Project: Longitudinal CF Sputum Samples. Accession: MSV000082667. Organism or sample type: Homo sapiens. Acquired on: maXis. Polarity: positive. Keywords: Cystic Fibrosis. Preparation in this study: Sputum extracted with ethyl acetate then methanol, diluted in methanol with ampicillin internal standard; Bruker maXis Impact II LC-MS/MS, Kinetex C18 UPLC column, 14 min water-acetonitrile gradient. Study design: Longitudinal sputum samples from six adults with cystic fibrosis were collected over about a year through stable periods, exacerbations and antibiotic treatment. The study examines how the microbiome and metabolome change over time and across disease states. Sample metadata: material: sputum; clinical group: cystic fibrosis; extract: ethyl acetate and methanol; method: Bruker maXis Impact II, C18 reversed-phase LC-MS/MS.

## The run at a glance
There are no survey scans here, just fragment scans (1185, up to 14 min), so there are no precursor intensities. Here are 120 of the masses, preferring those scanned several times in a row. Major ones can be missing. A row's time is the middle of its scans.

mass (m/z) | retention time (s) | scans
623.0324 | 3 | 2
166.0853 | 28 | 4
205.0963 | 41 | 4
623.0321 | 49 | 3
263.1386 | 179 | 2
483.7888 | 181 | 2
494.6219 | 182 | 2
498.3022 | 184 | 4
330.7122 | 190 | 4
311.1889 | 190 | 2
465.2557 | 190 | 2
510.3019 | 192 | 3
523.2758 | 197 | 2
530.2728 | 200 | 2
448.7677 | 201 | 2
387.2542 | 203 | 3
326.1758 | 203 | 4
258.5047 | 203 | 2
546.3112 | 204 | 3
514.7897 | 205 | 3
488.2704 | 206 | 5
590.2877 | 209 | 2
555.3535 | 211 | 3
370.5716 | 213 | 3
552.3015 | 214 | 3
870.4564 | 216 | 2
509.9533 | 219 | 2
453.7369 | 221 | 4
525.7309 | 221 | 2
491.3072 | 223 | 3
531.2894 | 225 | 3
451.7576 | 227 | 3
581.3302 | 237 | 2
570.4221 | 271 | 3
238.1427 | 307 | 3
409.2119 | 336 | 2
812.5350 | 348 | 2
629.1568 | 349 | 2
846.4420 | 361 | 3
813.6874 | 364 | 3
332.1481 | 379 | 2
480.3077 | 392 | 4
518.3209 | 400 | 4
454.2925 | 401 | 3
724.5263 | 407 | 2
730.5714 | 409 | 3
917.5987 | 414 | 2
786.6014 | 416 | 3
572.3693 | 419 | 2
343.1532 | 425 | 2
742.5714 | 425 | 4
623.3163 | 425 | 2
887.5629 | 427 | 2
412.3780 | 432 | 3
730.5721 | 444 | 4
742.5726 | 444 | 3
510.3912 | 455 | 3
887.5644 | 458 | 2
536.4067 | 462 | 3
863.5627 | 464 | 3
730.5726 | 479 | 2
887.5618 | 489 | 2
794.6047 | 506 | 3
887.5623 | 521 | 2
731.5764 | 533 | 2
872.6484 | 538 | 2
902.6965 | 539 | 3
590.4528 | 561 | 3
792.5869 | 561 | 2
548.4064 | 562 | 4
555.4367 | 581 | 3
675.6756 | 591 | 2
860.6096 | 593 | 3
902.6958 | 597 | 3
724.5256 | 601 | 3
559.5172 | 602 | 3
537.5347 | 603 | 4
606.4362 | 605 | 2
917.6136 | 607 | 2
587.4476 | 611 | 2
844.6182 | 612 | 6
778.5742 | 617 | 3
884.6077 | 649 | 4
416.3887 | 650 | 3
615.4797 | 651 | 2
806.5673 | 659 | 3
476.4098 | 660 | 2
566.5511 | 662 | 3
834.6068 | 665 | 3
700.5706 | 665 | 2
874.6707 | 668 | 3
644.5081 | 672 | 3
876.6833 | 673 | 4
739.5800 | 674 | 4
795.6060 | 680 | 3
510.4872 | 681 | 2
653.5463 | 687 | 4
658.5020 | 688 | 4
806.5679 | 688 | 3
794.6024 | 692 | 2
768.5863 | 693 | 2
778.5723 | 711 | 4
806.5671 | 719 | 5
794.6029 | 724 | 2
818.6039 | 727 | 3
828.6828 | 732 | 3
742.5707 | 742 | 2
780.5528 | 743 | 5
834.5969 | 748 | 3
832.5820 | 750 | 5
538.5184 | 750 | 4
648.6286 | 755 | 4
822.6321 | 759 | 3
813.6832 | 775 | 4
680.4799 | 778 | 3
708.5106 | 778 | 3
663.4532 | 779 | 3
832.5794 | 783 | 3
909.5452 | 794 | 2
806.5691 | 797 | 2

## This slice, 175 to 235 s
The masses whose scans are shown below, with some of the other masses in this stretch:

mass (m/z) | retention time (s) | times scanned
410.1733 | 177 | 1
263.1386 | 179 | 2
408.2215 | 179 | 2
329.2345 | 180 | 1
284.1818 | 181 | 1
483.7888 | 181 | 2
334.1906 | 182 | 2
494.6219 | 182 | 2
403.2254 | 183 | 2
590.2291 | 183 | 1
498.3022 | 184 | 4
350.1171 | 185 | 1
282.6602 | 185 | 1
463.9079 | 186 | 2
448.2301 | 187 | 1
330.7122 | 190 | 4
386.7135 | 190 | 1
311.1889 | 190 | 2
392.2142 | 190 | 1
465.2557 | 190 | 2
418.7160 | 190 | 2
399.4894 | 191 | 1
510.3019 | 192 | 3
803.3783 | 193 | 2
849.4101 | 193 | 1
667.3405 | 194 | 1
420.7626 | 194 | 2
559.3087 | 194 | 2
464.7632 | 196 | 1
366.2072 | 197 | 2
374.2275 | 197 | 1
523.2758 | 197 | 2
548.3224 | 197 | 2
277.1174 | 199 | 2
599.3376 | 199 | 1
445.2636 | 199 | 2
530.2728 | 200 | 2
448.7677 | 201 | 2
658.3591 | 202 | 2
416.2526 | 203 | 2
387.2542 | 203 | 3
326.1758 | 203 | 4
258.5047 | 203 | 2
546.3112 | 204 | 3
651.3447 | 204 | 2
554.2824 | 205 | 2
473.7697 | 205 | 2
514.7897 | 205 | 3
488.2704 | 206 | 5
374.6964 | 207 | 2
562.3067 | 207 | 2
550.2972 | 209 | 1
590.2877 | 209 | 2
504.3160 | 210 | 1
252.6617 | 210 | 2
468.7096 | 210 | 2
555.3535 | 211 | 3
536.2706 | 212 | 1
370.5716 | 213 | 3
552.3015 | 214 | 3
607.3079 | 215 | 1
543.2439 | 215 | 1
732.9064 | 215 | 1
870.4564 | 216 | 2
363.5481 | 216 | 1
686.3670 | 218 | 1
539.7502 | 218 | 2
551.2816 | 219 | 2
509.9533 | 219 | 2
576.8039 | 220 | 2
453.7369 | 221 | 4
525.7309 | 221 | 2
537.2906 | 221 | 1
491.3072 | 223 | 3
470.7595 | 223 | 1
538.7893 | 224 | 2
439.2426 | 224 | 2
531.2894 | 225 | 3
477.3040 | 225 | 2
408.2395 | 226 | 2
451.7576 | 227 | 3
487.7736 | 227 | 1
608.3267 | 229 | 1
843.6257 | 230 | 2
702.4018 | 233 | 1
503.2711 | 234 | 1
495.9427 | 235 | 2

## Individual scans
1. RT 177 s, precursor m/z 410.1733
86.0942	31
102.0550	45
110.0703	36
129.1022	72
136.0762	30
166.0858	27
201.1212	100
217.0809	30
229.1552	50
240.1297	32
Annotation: By mass alone: 166.0858 C9H12NO2+, 110.0703 C5H8N3+, 102.0550 C4H8NO2+. Possible markers: 110.0703 (histidine immonium).

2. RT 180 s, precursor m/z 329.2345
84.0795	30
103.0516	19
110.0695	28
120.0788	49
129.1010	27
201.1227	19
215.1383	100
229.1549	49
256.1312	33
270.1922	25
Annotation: By mass alone: 84.0795 C5H10N+. Possible markers: 84.0795 (lysine or pipecolate immonium).

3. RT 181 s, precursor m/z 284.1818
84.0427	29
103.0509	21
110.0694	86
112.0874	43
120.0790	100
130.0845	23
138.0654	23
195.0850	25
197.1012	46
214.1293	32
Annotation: No annotation.

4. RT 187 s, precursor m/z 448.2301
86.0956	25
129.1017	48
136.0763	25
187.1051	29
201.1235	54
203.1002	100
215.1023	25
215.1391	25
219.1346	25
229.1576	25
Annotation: By mass alone: 129.1017 C6H13N2O+, 86.0956 C5H12N+. Possible markers: 86.0956 (leucine or isoleucine immonium).

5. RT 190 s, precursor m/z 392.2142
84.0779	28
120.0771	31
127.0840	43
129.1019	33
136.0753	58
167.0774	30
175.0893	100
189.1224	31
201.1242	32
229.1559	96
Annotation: By mass alone: 136.0753 C8H10NO+, 129.1019 C6H13N2O+. Possible markers: 136.0753 (tyrosine immonium).

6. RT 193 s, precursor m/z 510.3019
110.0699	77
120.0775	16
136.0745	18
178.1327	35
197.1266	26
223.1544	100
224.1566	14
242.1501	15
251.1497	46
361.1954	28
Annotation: C23H40N7O6+; most likely C23H39N7O6 as [M+H]+. No structure assigned. Confidence 0.85.
Fragment ions: 361.1954: C17H25N6O3+; 223.1544: C11H19N4O+; 197.1266: C10H17N2O2+; 178.1327: C10H16N3+; 136.0745: C8H10NO+; 110.0699: C5H8N3+

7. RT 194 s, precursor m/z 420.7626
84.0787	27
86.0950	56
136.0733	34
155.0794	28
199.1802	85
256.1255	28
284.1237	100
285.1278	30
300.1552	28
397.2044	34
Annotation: By mass alone: 86.0950 C5H12N+. Possible markers: 86.0950 (leucine or isoleucine immonium).

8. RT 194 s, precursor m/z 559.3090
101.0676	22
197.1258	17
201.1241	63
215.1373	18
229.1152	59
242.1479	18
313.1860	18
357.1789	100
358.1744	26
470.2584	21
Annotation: Best ion formula, uncertain: C24H43N6O9+. A better scan would help confirm this. Confidence 0.67.
Fragment ions: 470.2584: C21H36N5O7+; 242.1479: C11H20N3O3+; 229.1152: C8H15N5O3+•; 215.1373: C10H19N2O3+; 201.1241: C12H15N3+•; 197.1258: C8H15N5O+•

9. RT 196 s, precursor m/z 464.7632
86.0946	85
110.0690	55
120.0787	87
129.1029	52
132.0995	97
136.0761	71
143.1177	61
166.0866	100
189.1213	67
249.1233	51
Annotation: By mass alone: 143.1177 C7H15N2O+.

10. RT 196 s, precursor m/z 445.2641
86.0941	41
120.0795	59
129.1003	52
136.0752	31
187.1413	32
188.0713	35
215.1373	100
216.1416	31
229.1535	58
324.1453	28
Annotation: C20H37N4O7+; most likely C20H36N4O7 as [M+H]+. No structure assigned. A better scan would help confirm this. Confidence 0.82.
Fragment ions: 229.1535: C11H21N2O3+; 215.1373: C10H19N2O3+; 136.0752: C8H10NO+; 129.1003: C6H13N2O+; 120.0795: C8H10N+

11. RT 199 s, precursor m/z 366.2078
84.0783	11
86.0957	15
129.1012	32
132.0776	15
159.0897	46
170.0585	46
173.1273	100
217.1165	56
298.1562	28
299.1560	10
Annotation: By mass alone: 159.0897 C10H11N2+, 86.0957 C5H12N+. Possible markers: 159.0897 (tryptophan immonium), 86.0957 (leucine or isoleucine immonium).

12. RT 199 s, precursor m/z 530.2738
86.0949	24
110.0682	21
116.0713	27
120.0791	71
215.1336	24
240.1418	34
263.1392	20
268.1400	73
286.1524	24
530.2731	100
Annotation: By mass alone: 120.0791 C8H10N+, 86.0949 C5H12N+. Possible markers: 120.0791 (phenylalanine immonium), 86.0949 (leucine or isoleucine immonium).

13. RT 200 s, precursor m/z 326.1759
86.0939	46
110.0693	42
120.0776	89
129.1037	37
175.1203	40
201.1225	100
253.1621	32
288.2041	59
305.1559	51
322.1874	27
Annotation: Unassigned.

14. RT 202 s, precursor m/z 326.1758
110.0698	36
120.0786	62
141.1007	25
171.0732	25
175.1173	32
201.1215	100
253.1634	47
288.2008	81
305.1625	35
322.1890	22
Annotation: By mass alone: 110.0698 C5H8N3+. Possible markers: 110.0698 (histidine immonium).

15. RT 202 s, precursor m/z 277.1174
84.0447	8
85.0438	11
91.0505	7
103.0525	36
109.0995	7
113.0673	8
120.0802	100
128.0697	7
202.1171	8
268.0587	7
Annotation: C14H17N2O4+; most likely C14H16N2O4 as [M+H]+. No structure assigned. Confidence 0.86. Likely class: Carboxylic acids and derivatives.
Fragment ions: 128.0697: C6H10NO2+; 120.0802: C8H10N+; 109.0995: C8H13+; 103.0525: C8H7+; 91.0505: C2H7N2O2+; 84.0447: C4H6NO+

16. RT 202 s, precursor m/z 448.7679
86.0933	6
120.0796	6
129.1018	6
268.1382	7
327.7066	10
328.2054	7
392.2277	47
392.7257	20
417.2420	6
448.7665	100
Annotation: By mass alone: 129.1018 C6H13N2O+, 120.0796 C8H10N+.

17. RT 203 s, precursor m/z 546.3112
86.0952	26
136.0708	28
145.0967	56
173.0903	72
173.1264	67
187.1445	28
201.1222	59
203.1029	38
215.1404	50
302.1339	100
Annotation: By mass alone: 173.0903 C7H13N2O3+, 86.0952 C5H12N+. Possible markers: 86.0952 (leucine or isoleucine immonium).

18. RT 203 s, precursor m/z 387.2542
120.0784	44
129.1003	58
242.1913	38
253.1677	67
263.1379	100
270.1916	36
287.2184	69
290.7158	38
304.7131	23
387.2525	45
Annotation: Not annotated.

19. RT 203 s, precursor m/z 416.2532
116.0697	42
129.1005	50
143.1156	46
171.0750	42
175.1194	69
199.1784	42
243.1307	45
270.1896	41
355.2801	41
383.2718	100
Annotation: By mass alone: 171.0750 C7H11N2O3+, 116.0697 C5H10NO2+.

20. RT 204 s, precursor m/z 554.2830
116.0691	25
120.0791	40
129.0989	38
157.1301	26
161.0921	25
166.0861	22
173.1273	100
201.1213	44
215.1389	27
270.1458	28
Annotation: C25H40N5O9+; most likely C25H39N5O9 as [M+H]+. No structure assigned. Confidence 0.75.
Fragment ions: 270.1458: C17H20NO2+; 215.1389: C13H17N3+•; 201.1213: C9H17N2O3+; 173.1273: C8H17N2O2+; 120.0791: C8H10N+; 116.0691: C5H10NO2+

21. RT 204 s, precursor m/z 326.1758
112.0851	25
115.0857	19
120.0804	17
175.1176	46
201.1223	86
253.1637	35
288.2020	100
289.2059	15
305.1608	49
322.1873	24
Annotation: By mass alone: 120.0804 C8H10N+, 115.0857 C5H11N2O+. Possible markers: 120.0804 (phenylalanine immonium).

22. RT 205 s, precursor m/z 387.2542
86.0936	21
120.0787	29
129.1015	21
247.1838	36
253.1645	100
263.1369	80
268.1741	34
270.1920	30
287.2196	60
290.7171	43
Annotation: By mass alone: 129.1015 C6H13N2O+.

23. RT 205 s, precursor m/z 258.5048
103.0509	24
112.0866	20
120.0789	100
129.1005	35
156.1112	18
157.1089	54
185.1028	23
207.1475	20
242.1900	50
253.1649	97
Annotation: Unknown.

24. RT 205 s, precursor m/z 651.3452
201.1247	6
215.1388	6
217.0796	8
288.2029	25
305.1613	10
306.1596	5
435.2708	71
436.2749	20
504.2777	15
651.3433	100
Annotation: C29H47N8O9+; most likely C29H46N8O9 as [M+H]+. No structure assigned. Confidence 0.81.
Fragment ions: 651.3433: precursor; 504.2777: C25H38N5O6+; 217.0796: C8H13N2O5+

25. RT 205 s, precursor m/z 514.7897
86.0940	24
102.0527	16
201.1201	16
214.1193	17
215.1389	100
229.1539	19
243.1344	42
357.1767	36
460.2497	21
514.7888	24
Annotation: Not annotated.

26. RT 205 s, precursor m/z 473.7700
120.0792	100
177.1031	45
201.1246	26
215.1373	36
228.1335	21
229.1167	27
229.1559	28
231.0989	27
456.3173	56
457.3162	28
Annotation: By mass alone: 120.0792 C8H10N+. Possible markers: 120.0792 (phenylalanine immonium).

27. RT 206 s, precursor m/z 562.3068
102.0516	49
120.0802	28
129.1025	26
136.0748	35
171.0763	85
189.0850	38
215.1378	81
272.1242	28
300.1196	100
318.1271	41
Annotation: Best ion formula, uncertain: C24H44N5O10+. Confidence 0.72.
Fragment ions: 318.1271: C12H20N3O7+; 215.1378: C10H19N2O3+; 189.0850: C7H13N2O4+; 136.0748: C8H10NO+; 120.0802: C8H10N+

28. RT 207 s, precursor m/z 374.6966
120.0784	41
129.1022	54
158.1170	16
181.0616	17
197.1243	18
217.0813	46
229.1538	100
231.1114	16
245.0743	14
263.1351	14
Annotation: By mass alone: 158.1170 C8H16NO2+.

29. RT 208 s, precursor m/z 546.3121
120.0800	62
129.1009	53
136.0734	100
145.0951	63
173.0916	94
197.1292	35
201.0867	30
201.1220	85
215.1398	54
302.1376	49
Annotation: By mass alone: 120.0800 C8H10N+. Possible markers: 120.0800 (phenylalanine immonium).

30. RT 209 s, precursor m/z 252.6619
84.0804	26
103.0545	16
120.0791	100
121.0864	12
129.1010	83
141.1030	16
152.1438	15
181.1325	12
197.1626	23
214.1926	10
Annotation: No annotation.

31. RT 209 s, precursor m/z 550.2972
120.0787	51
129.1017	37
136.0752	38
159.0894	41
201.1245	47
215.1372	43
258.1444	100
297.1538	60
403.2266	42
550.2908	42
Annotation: By mass alone: 136.0752 C8H10NO+, 129.1017 C6H13N2O+. Possible markers: 136.0752 (tyrosine immonium).

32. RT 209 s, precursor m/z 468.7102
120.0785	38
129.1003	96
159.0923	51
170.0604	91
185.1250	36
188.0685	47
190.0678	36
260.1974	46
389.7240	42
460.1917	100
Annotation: Unknown.

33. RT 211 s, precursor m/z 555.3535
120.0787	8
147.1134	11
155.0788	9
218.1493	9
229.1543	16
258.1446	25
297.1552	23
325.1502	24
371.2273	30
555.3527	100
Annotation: Unknown.

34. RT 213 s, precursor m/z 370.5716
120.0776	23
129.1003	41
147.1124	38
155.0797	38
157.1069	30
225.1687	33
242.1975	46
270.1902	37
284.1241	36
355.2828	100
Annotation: By mass alone: 157.1069 C6H13N4O+.

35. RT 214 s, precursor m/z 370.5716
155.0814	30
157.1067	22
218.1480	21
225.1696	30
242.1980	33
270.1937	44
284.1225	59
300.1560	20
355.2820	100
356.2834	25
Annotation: By mass alone: 157.1067 C6H13N4O+.

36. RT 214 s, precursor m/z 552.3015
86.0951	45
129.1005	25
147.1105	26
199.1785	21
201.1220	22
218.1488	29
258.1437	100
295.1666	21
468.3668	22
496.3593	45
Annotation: Best ion formula, uncertain: C26H42N5O8+. Confidence 0.56.
Fragment ions: 295.1666: C20H23O2+; 258.1437: C11H20N3O4+; 218.1488: C9H20N3O3+; 201.1220: C9H17N2O3+; 199.1785: C11H23N2O+; 129.1005: C6H13N2O+; 86.0951: C5H12N+

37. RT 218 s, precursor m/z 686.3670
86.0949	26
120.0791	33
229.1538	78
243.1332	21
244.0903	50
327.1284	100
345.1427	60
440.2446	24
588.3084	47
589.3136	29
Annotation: Best ion formula, uncertain: C30H52N7O11+. A better scan would help confirm this. Confidence 0.54.
Fragment ions: 589.3136: C25H45N6O10+; 327.1284: C13H19N4O6+; 244.0903: C9H14N3O5+; 229.1538: C11H21N2O3+; 120.0791: C8H10N+; 86.0949: C5H12N+

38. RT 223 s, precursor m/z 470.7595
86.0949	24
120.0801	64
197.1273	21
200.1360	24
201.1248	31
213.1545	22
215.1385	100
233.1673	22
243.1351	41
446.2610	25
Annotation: By mass alone: 120.0801 C8H10N+, 86.0949 C5H12N+. Possible markers: 120.0801 (phenylalanine immonium), 86.0949 (leucine or isoleucine immonium).

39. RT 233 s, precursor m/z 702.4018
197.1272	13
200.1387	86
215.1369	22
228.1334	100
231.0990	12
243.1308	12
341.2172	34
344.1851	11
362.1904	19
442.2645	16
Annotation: C31H56N7O11+; most likely C31H55N7O11 as [M+H]+. No structure assigned. Confidence 0.89.
Fragment ions: 231.0990: C14H15O3+; 228.1334: C10H18N3O3+; 215.1369: C10H19N2O3+; 200.1387: C9H18N3O2+; 197.1272: C10H17N2O2+

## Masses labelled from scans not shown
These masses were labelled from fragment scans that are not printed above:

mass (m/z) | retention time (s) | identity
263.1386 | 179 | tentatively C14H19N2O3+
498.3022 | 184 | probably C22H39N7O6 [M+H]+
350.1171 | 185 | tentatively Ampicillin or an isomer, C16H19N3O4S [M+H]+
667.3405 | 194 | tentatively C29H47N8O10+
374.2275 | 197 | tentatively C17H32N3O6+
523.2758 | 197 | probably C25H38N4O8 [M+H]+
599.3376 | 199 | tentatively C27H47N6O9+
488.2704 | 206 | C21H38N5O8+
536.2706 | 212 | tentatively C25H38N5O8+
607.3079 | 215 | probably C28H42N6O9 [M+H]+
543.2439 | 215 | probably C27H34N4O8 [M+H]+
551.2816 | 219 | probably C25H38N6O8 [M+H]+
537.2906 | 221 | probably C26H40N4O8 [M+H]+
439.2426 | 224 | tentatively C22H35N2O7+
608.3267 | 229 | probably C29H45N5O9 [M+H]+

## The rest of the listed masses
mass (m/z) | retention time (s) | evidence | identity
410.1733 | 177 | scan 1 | unknown
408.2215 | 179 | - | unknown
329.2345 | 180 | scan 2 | unknown
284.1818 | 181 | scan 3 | unknown
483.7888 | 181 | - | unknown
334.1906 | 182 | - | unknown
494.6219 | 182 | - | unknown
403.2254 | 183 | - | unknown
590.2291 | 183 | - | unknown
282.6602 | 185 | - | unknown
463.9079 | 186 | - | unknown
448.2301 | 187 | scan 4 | unknown
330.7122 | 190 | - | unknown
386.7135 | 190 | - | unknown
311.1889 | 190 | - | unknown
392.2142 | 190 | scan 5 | unknown
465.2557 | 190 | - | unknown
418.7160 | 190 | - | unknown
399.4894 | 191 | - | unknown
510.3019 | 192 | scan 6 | probably C23H39N7O6 [M+H]+
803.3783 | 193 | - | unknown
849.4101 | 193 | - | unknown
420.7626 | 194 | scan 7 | unknown
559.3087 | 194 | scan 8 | tentatively C24H43N6O9+
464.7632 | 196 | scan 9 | unknown
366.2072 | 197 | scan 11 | unknown
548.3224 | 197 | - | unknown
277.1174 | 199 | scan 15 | probably C14H16N2O4 [M+H]+
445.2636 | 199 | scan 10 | probably C20H36N4O7 [M+H]+
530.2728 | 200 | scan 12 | unknown
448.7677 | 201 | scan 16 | unknown
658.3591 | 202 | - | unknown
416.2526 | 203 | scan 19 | unknown
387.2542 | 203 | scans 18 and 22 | unknown
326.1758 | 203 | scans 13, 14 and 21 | unknown
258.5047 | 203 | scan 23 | unknown
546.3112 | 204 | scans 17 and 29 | unknown
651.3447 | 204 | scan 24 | probably C29H46N8O9 [M+H]+
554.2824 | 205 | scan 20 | probably C25H39N5O9 [M+H]+
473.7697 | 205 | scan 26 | unknown
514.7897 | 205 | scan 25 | unknown
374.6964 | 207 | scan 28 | unknown
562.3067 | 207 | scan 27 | tentatively C24H44N5O10+
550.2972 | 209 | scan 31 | unknown
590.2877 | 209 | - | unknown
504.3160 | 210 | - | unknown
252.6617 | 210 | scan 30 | unknown
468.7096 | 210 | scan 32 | unknown
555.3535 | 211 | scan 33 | unknown
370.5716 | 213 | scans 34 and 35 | unknown
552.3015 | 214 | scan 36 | tentatively C26H42N5O8+
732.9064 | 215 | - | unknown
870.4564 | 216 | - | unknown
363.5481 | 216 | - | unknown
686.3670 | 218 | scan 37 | tentatively C30H52N7O11+
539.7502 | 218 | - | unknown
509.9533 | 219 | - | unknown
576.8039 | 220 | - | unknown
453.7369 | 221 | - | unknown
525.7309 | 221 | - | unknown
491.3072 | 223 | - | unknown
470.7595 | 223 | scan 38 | unknown
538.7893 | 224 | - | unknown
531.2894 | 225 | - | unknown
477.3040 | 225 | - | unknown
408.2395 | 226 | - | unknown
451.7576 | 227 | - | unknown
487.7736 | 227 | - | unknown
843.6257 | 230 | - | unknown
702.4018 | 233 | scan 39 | probably C31H55N7O11 [M+H]+
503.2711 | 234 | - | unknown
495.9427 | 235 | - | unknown